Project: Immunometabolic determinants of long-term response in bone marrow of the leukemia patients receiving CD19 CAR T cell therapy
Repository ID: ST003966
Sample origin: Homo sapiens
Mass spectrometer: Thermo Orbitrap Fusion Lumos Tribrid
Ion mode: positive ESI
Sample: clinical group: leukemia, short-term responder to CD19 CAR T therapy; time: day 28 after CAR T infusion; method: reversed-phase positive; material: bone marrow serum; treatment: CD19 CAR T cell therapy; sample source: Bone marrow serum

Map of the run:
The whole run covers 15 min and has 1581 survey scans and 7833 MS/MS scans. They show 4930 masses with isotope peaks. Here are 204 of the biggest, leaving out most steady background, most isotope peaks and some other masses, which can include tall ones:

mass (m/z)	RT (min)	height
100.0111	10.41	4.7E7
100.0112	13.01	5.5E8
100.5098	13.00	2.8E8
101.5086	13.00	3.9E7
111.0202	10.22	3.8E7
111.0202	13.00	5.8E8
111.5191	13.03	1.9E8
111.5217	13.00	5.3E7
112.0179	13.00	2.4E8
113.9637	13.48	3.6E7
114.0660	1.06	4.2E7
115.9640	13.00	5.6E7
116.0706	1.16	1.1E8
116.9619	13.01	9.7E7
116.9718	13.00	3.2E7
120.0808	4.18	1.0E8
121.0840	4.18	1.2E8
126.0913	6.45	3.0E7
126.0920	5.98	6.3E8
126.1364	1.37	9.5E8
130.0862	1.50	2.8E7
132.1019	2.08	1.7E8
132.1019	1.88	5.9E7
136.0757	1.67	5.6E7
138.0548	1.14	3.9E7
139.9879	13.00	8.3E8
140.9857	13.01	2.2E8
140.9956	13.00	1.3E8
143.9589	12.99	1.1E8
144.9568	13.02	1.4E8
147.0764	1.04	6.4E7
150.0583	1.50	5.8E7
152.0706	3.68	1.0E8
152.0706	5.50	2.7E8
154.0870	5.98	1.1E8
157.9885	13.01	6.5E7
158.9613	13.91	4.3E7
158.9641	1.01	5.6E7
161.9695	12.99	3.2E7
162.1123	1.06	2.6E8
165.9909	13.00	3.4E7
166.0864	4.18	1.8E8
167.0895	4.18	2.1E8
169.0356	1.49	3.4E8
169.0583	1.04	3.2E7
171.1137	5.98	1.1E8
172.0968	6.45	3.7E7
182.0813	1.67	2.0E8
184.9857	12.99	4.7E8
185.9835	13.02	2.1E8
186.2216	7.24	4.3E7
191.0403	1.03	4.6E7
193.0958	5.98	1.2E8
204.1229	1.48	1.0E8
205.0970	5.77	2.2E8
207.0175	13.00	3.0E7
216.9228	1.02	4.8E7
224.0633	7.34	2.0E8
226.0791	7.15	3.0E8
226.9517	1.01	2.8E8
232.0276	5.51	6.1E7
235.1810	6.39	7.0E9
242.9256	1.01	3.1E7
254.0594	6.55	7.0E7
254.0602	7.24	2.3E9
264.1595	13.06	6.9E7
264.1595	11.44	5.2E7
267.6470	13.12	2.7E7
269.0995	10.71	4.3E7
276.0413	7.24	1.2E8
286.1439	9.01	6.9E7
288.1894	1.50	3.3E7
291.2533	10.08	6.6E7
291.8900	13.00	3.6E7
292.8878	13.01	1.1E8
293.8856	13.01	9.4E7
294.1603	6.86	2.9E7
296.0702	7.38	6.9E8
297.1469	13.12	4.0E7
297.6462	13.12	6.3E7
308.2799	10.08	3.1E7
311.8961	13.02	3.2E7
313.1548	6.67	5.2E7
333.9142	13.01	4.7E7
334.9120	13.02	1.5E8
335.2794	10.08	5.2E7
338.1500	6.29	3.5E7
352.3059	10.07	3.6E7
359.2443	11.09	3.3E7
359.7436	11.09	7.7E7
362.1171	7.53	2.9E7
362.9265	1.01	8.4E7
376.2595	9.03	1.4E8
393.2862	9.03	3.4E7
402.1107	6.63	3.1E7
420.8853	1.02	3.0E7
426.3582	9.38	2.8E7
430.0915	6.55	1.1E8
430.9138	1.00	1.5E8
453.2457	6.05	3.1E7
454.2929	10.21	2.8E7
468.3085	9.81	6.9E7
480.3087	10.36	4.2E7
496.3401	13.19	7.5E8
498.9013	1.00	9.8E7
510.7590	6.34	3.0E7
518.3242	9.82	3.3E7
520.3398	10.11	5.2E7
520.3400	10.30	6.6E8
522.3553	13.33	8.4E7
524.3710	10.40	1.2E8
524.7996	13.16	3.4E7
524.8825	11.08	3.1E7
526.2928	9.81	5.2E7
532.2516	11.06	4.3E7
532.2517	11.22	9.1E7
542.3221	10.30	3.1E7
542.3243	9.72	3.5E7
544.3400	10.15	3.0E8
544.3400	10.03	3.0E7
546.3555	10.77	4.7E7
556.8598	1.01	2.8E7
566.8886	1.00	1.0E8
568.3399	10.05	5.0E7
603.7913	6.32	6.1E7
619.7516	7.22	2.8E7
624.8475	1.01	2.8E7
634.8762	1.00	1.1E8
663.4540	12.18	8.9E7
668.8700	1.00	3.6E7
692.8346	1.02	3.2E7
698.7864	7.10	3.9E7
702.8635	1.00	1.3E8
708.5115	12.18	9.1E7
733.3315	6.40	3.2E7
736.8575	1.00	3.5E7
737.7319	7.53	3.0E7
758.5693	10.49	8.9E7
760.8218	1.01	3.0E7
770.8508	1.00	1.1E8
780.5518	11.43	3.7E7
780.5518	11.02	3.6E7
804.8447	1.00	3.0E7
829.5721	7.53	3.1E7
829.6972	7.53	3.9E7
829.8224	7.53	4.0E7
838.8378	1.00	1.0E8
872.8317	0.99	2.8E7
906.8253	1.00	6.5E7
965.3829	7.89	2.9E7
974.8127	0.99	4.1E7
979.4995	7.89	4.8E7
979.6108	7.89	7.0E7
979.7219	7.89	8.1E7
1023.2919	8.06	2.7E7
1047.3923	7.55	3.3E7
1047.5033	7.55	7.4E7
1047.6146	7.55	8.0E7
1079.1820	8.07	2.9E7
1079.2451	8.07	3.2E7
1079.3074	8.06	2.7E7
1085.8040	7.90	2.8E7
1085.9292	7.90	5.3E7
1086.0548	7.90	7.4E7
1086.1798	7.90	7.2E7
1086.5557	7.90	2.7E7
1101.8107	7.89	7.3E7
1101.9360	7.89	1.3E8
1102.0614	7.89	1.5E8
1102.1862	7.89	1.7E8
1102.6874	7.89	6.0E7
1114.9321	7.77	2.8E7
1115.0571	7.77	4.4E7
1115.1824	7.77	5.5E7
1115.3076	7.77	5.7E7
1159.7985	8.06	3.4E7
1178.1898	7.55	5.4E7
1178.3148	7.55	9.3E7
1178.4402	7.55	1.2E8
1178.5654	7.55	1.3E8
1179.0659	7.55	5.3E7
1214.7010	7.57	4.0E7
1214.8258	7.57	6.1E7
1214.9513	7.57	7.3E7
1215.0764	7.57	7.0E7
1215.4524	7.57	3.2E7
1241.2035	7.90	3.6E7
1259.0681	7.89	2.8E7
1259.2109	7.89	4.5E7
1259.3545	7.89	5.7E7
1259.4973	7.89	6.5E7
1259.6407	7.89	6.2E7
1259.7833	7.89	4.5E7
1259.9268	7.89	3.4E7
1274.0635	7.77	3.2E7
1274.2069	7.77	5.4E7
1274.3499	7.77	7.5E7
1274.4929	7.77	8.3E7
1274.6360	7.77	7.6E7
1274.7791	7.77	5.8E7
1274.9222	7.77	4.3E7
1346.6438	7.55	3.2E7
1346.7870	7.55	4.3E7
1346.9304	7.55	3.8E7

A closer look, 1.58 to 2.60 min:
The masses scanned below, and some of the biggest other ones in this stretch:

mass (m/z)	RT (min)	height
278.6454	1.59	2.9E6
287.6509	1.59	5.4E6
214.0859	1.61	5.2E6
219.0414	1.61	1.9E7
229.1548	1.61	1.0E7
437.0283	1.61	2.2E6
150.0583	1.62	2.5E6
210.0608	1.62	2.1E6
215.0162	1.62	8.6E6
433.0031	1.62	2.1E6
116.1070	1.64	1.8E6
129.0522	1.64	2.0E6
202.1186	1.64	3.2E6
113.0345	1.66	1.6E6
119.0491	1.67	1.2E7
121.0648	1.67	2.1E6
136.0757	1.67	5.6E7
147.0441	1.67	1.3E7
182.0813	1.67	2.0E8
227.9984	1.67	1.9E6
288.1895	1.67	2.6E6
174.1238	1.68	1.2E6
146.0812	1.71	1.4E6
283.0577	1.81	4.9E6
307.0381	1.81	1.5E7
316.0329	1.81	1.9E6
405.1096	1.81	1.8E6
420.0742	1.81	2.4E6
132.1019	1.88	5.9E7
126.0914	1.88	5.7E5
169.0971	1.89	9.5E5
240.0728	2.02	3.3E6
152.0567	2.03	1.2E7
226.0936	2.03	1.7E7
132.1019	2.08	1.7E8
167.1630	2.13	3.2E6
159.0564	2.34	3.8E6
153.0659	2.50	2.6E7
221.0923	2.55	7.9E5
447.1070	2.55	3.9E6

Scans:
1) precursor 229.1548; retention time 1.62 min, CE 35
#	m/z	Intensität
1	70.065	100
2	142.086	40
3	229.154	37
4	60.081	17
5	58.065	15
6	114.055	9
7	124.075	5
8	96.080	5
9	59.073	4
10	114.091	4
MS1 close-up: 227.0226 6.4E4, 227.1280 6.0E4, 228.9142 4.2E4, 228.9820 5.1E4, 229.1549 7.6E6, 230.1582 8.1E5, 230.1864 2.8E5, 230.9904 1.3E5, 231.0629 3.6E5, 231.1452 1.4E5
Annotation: Ion formula C11H21N2O3+; adduct and structure open. Confidence 0.99. Class: Carboxylic acids and derivatives.
Peaks:
- 229.154 C11H21N2O3+ precursor
- 142.086 C7H12NO2+ (loss of C4H9NO)
- 124.075 C7H10NO+
- 114.055 C5H8NO2+
- 96.080 C6H10N+
- 70.065 C4H8N+
- 60.081 C3H10N+
- 58.065 C3H8N+

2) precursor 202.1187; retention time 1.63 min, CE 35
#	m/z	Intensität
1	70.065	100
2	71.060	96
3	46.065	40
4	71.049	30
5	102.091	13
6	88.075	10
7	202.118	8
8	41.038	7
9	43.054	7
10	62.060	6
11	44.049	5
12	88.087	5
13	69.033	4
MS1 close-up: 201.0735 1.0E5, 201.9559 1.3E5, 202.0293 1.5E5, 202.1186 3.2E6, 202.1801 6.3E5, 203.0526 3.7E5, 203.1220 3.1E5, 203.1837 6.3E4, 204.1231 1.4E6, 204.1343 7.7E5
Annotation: Likely formula C8H15N3O3 ([M+H]+, ion C8H16N3O3+). Confidence 0.97. Class: Carboxylic acids and derivatives.
Structure candidates for C8H15N3O3 [M+H]+, most likely first:
- 2-Oxo-5-(3,3-dimethylguanidine-1-yl)pentanoic acid, CN(C)C(N)=NCCCC(=O)C(=O)O 0.17
- 5-(3,3'-dimethylguanidino)-2-oxopentanoate, CN=C(NC)NCCCC(=O)C(=O)O 0.17
- CN(C)NC=NCCCC(=O)C(=O)O 0.05
- other 0.61
Peaks:
- 202.118 C8H16N3O3+ precursor
- 102.091 C5H12NO+
- 88.087 C3H10N3+
- 88.075 C4H10NO+
- 71.060 C3H7N2+
- 71.049 C4H7O+
- 70.065 C4H8N+
- 69.033 C4H5O+
- 62.060 C2H8NO+
- 46.065 C2H8N+
- 44.049 C2H6N+
- 43.054 C3H7+
- 41.038 C3H5+

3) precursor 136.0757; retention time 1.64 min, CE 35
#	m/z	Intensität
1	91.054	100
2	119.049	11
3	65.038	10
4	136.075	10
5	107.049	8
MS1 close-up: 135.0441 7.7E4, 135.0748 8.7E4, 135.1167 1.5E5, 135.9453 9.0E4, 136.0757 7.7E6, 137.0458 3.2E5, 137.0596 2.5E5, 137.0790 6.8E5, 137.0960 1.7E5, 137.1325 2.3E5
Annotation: Ion formula C8H10NO+; adduct and structure open. Confidence 1.00. Class: Phenols. May be an in-source fragment.
Peaks:
- 136.075 C8H10NO+ precursor
- 119.049 C8H7O+ (loss of NH3)
- 107.049 C7H7O+ (loss of CH3N)
- 91.054 C7H7+ (loss of CH3NO)
- 65.038 C5H5+ (loss of C3H5NO)

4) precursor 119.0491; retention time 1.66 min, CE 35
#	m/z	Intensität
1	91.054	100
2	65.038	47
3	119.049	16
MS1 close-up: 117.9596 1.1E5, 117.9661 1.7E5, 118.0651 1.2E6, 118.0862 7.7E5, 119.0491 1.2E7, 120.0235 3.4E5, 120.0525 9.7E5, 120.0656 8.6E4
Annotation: Appears at about the same time as scan 3, whose fragments include this mass, so it may be a piece broken off in the ion source. From this scan alone: Ion formula C8H7O+; adduct and structure open. Confidence 1.00.
Peaks:
- 119.049 C8H7O+ precursor
- 91.054 C7H7+ (loss of CO)
- 65.038 C5H5+ (loss of C3H2O)

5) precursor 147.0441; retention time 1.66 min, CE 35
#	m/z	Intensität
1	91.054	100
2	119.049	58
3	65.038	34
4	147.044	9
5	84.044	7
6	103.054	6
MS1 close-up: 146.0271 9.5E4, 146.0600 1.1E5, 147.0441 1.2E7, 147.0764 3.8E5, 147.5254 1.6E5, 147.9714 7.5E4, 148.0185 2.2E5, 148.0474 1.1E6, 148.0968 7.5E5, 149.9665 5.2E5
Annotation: Ion formula C9H7O2+; adduct and structure open. May be an in-source fragment. Confidence 1.00.
Peaks:
- 147.044 C9H7O2+ precursor
- 119.049 C8H7O+ (loss of CO)
- 103.054 C8H7+ (loss of CO2)
- 91.054 C7H7+ (loss of C2O2)
- 65.038 C5H5+ (loss of C4H2O2)

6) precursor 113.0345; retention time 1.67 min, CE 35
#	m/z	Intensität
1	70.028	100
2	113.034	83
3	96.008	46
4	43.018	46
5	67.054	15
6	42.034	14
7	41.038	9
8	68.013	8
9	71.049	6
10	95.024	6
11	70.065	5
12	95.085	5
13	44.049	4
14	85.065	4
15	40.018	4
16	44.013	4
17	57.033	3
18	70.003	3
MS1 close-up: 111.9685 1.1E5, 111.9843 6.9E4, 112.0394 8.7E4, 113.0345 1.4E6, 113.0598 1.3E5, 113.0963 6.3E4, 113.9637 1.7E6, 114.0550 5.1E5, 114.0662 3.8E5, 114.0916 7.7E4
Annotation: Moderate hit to Uracil, O=c1cc[nH]c(=O)[nH]1; C4H4N2O2 as [M+H]+. The formula is firmer than the structure.
Peaks:
- 113.034 C4H5N2O2+ precursor
- 96.008 C4H2NO2+ (loss of NH3)
- 95.024 C4H3N2O+ (loss of H2O)
- 70.028 C3H4NO+ (loss of HNCO)
- 68.013 C3H2NO+ (loss of CH3NO)
- 43.018 C2H3O+ (loss of C2H2N2O)
- 42.034 C2H4N+ (loss of C2HNO2)
- 40.018 C2H2N+ (loss of C2H3NO2)

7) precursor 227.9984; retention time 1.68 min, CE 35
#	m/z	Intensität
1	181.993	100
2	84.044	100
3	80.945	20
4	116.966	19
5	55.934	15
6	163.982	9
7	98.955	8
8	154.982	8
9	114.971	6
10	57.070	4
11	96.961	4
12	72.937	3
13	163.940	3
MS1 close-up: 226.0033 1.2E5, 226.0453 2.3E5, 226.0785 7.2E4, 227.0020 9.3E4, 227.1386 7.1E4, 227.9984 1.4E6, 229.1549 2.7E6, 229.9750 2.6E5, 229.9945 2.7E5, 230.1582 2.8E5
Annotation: Neutral losses: CH2O2 to 181.993. Formula: undetermined. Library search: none.

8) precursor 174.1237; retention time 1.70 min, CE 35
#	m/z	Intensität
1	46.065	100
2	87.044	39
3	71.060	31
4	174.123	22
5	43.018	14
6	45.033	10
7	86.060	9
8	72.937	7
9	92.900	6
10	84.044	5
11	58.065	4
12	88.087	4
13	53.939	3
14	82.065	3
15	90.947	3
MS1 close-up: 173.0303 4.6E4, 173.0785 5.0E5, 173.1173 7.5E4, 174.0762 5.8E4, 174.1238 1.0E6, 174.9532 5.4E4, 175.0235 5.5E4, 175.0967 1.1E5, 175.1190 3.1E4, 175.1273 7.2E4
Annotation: [M+H]+ of C7H15N3O2, probably 4-[[amino(dimethylamino)methylidene]amino]butanoic acid, CN(C)C(N)=NCCCC(=O)O. Confidence 0.70. Class: Carboxylic acids and derivatives.
Structure candidates for C7H15N3O2 [M+H]+, most likely first:
- 4-[[amino(dimethylamino)methylidene]amino]butanoic acid, CN(C)C(N)=NCCCC(=O)O 0.70
- other 0.30
Peaks:
- 174.123 C7H16N3O2+ precursor
- 87.044 C4H7O2+ from *CCCC(=O)O
- 86.060 C4H8NO+ (loss of C3H8N2O)
- 84.044 C4H6NO+ (loss of C3H10N2O)
- 71.060 C3H7N2+
- 58.065 C3H8N+
- 46.065 C2H8N+
- 45.033 C2H5O+
- 43.018 C2H3O+

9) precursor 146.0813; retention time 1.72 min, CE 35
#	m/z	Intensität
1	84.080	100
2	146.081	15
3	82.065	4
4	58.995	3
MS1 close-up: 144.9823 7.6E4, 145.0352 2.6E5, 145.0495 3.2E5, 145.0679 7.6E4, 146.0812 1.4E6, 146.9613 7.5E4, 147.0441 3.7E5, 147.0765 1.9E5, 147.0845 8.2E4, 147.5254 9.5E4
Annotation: Likely formula C6H11NO3 ([M+H]+, ion C6H12NO3+). Confidence 0.83.
Peaks:
- 146.081 C6H12NO3+ precursor
- 84.080 C5H10N+ (loss of CH2O3)

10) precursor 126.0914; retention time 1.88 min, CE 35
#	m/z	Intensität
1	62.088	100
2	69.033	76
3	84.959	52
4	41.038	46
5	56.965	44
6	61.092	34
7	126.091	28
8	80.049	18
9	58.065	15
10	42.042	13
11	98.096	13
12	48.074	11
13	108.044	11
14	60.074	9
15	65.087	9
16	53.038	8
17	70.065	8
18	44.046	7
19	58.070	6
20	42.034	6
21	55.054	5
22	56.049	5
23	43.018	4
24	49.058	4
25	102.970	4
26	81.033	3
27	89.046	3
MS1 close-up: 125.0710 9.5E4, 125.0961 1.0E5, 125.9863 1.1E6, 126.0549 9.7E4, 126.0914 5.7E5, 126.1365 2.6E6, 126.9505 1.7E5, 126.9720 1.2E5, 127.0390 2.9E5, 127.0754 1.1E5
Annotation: Ion formula C7H12NO+; adduct and structure open. Some main peaks are unassigned, so the spectrum may be mixed. The spectrum may be mixed.

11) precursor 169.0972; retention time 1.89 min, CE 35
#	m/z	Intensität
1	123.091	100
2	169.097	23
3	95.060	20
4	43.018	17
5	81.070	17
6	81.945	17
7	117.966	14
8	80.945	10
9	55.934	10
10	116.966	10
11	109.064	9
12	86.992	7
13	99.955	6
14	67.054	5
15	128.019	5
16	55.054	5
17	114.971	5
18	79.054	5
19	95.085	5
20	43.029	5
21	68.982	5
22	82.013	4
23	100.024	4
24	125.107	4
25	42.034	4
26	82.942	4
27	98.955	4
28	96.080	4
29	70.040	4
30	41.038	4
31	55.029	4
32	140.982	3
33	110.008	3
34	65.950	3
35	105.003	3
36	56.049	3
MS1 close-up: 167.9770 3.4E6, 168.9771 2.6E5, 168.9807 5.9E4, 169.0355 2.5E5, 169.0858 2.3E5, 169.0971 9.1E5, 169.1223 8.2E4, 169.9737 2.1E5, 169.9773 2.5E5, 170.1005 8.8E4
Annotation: Likely formula C8H12N2O2 ([M+H]+, ion C8H13N2O2+). Confidence 0.96.
Peaks:
- 169.097 C8H13N2O2+ precursor
- 125.107 C7H13N2+ (loss of CO2)
- 123.091 C7H11N2+ (loss of CH2O2)
- 109.064 C7H9O+ (loss of CH4N2O)
- 95.085 C7H11+ (loss of CH2N2O2)
- 95.060 C5H7N2+ (loss of C3H6O2)
- 81.070 C6H9+ (loss of C2H4N2O2)
- 79.054 C6H7+ (loss of C2H6N2O2)
- 67.054 C5H7+
- 55.054 C4H7+
- 43.018 C2H3O+
- 42.034 C2H4N+

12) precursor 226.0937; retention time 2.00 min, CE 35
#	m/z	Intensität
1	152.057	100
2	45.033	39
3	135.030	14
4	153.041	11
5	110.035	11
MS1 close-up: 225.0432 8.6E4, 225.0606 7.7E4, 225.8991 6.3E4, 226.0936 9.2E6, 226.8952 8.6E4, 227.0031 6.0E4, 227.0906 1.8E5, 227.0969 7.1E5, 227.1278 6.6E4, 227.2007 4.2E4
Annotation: [M+H]+, C8H11N5O3, Nc1nc2c(ncn2COCCO)c(=O)[nH]1, Acyclovir [level 2]. Class: Imidazopyrimidines.
Peaks:
- 153.041 C5H5N4O2+ (loss of C3H7NO)
- 152.057 C5H6N5O+ protonated guanine
- 135.030 C5H3N4O+ (loss of C3H9NO2)
- 110.035 C4H4N3O+

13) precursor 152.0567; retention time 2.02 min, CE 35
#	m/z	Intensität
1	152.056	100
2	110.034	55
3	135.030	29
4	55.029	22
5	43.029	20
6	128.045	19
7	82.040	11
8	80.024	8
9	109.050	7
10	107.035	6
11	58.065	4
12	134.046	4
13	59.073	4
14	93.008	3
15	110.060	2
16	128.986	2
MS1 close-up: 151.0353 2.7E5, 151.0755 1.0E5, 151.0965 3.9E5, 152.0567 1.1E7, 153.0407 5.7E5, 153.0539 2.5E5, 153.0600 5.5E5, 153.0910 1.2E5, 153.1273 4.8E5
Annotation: Elutes with scan 12, whose fragments include this mass, so it may be a piece broken off in the ion source. Without that clue: Ion formula C5H6N5O+; adduct and structure open. Confidence 1.00. Class: Imidazopyrimidines. May be an in-source fragment.
Peaks:
- 152.056 C5H6N5O+ precursor
- 135.030 C5H3N4O+ (loss of NH3)
- 134.046 C5H4N5+ (loss of H2O)
- 110.034 C4H4N3O+ (loss of CH2N2)
- 109.050 C4H5N4+ (loss of HNCO)
- 107.035 C4H3N4+ (loss of CH3NO)
- 93.008 C4HN2O+ (loss of CH5N3)
- 82.040 C3H4N3+ (loss of C2H2N2O)
- 80.024 C3H2N3+ (loss of C2H4N2O)
- 55.029 C2H3N2+ (loss of C3H3N3O)

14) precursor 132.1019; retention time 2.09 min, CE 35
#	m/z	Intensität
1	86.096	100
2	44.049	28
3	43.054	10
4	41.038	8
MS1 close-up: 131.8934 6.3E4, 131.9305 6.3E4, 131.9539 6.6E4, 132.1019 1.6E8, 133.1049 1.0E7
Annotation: Level 3: C6H13NO2 | [M+H]+ | Leucine or isomer | CC(C)CC(N)C(=O)O The spectrum does not separate it from Norleucine (CCCCC(N)C(=O)O).
Peaks:
- 86.096 C5H12N+ (loss of CH2O2)
- 44.049 C2H6N+ (loss of C4H8O2)
- 43.054 C3H7+ (loss of C3H7NO2)
- 41.038 C3H5+ (loss of C3H9NO2)

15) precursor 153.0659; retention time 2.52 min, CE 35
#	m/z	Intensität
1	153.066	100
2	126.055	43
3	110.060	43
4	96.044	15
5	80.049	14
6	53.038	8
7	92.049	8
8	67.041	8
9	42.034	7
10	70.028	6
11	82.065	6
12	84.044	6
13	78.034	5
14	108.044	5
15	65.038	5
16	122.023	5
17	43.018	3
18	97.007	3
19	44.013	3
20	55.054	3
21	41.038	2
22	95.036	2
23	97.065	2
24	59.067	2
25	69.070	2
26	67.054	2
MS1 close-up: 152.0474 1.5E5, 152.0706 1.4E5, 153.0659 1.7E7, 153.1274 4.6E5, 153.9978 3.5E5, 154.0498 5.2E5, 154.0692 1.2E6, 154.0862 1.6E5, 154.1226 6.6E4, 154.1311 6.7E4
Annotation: Tentatively N1-Methyl-2-pyridone-5-carboxamide, Cn1cc(C(N)=O)ccc1=O (C7H8N2O2, [M+H]+). Confidence 0.54. Class: Pyridines and derivatives.
Structure candidates for C7H8N2O2 [M+H]+, most likely first:
- N1-Methyl-2-pyridone-5-carboxamide, Cn1cc(C(N)=O)ccc1=O 0.54
- other 0.46
Peaks:
- 153.066 C7H9N2O2+ precursor
- 126.055 C6H8NO2+ (loss of HCN)
- 122.023 C6H4NO2+ (loss of CH5N)
- 110.060 C6H8NO+ (loss of HNCO)
- 108.044 C6H6NO+ (loss of CH3NO)
- 97.065 C6H9O+ (loss of CN2O)
- 96.044 C5H6NO+ (loss of C2H3NO)
- 92.049 C6H6N+ (loss of CH3NO2)
- 84.044 C4H6NO+ (loss of C3H3NO)
- 82.065 C5H8N+ (loss of C2HNO2)
- 80.049 C5H6N+ (loss of C2H3NO2)
- 78.034 C5H4N+ (loss of C2H5NO2)
- 70.028 C3H4NO+ (loss of C4H5NO)
- 69.070 C5H9+ (loss of C2N2O2)
- 65.038 C5H5+ (loss of C2H4N2O2)
- 55.054 C4H7+ (loss of C3H2N2O2)
- 53.038 C4H5+
- 44.013 CH2NO+
- 43.018 C2H3O+
- 42.034 C2H4N+
- 41.038 C3H5+

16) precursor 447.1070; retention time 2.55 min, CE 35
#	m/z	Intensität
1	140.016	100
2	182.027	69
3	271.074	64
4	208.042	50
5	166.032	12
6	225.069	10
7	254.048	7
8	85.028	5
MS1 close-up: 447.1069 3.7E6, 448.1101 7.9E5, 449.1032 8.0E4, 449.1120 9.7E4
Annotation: Likely formula C17H22N2O10S ([M+H]+, ion C17H23N2O10S+). Confidence 0.97. Class: Carboxylic acids and derivatives.
Structure candidates for C17H22N2O10S [M+H]+, most likely first:
- CC(=O)Nc1ccc(OC2OC(C(=O)O)C(O)C(O)C2O)c(SCC(N)C(=O)O)c1 (in silico) 0.09
- CC(=O)Nc1ccc(O)c(SCC(N)C(=O)OC2OC(C(=O)O)C(O)C(O)C2O)c1 (in silico) 0.03
- other 0.88
Peaks:
- 271.074 C11H15N2O4S+
- 254.048 C11H12NO4S+
- 225.069 C10H13N2O2S+
- 208.042 C10H10NO2S+
- 182.027 C8H8NO2S+
- 166.032 C8H8NOS+
- 140.016 C6H6NOS+
- 85.028 C4H5O2+

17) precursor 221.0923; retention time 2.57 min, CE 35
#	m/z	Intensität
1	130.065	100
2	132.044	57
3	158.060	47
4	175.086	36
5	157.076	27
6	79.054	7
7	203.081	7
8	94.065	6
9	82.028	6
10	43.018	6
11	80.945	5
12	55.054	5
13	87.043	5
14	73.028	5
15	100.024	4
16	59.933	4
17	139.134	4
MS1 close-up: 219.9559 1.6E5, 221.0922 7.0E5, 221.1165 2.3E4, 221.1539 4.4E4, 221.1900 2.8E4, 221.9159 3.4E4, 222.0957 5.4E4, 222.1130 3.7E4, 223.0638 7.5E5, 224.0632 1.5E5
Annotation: Likely formula C11H12N2O3 ([M+H]+, ion C11H13N2O3+). Confidence 0.97.
Structure candidates for C11H12N2O3 [M+H]+, most likely first:
- Oxindolylalanine, NC(CC1C(=O)Nc2ccccc21)C(=O)O 0.47
- O=C(O)C1CC2c3ccccc3NOC2N1 0.07
- O=C(O)C1CC2(O)c3ccccc3NC2N1 0.04
- O=C(O)C1NC2Nc3ccccc3C2C1O 0.04
- other 0.38
Peaks:
- 203.081 C11H11N2O2+ (loss of H2O)
- 175.086 C10H11N2O+ (loss of CH2O2)
- 158.060 C10H8NO+ (loss of CH5NO2)
- 157.076 C10H9N2+ (loss of CH2O2 + H2O)
- 132.044 C8H6NO+ (loss of C3H7NO2)
- 130.065 C9H8N+ (loss of C2H5NO3)
- 94.065 C6H8N+
- 87.043 C4H7O2+
- 82.028 C4H4NO+
- 79.054 C6H7+
- 73.028 C3H5O2+
- 55.054 C4H7+
- 43.018 C2H3O+

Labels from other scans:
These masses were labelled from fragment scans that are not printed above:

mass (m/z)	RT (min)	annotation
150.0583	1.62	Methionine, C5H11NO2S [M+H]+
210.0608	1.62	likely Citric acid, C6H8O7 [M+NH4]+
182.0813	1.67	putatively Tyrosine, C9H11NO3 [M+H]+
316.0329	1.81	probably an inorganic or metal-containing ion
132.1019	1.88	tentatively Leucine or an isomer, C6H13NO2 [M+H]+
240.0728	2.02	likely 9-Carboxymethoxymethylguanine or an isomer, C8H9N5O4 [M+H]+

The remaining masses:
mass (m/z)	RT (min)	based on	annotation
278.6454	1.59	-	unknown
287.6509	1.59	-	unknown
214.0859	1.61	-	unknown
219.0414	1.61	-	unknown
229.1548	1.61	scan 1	C11H21N2O3+
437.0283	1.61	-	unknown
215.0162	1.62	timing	probably [M+Na]+ of the molecule that gives 210.0608 (likely Citric acid)
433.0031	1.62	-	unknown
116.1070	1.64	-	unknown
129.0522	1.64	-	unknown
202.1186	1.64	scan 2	probably C8H15N3O3 [M+H]+
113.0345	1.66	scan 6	tentatively Uracil or an isomer, C4H4N2O2 [M+H]+
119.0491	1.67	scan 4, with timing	C8H7O+, probably an in-source fragment of the molecule that gives 136.0757 (C8H10NO+)
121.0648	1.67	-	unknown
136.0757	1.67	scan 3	C8H10NO+
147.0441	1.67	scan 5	C9H7O2+
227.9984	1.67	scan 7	unknown
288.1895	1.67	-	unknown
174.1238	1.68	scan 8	likely 4-[[amino(dimethylamino)methylidene]amino]butanoic acid, C7H15N3O2 [M+H]+
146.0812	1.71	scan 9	probably C6H11NO3 [M+H]+
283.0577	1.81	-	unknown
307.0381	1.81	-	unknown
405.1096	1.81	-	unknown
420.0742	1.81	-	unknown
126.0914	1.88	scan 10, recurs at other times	probably C7H12NO+ (the spectrum may be mixed) (perhaps background, or a peak's tail)
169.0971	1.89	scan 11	probably C8H12N2O2 [M+H]+
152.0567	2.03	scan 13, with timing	C5H6N5O+, probably an in-source fragment of the molecule that gives 226.0936 (putatively Acyclovir)
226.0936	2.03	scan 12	putatively Acyclovir, C8H11N5O3 [M+H]+
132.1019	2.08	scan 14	tentatively Leucine or an isomer, C6H13NO2 [M+H]+
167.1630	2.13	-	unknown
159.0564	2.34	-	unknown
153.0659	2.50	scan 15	tentatively N1-Methyl-2-pyridone-5-carboxamide, C7H8N2O2 [M+H]+
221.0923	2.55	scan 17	probably C11H12N2O3 [M+H]+
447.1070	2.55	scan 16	probably C17H22N2O10S [M+H]+

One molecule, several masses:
- At 1.62 min, 2 masses probably come from one molecule, likely Citric acid (C6H8O7): 210.0608 [M+NH4]+ and 215.0162 [M+Na]+.
- At 2.03 min, 2 masses probably come from one molecule, putatively Acyclovir (C8H11N5O3): 226.0936 [M+H]+ and 152.0567 fragment.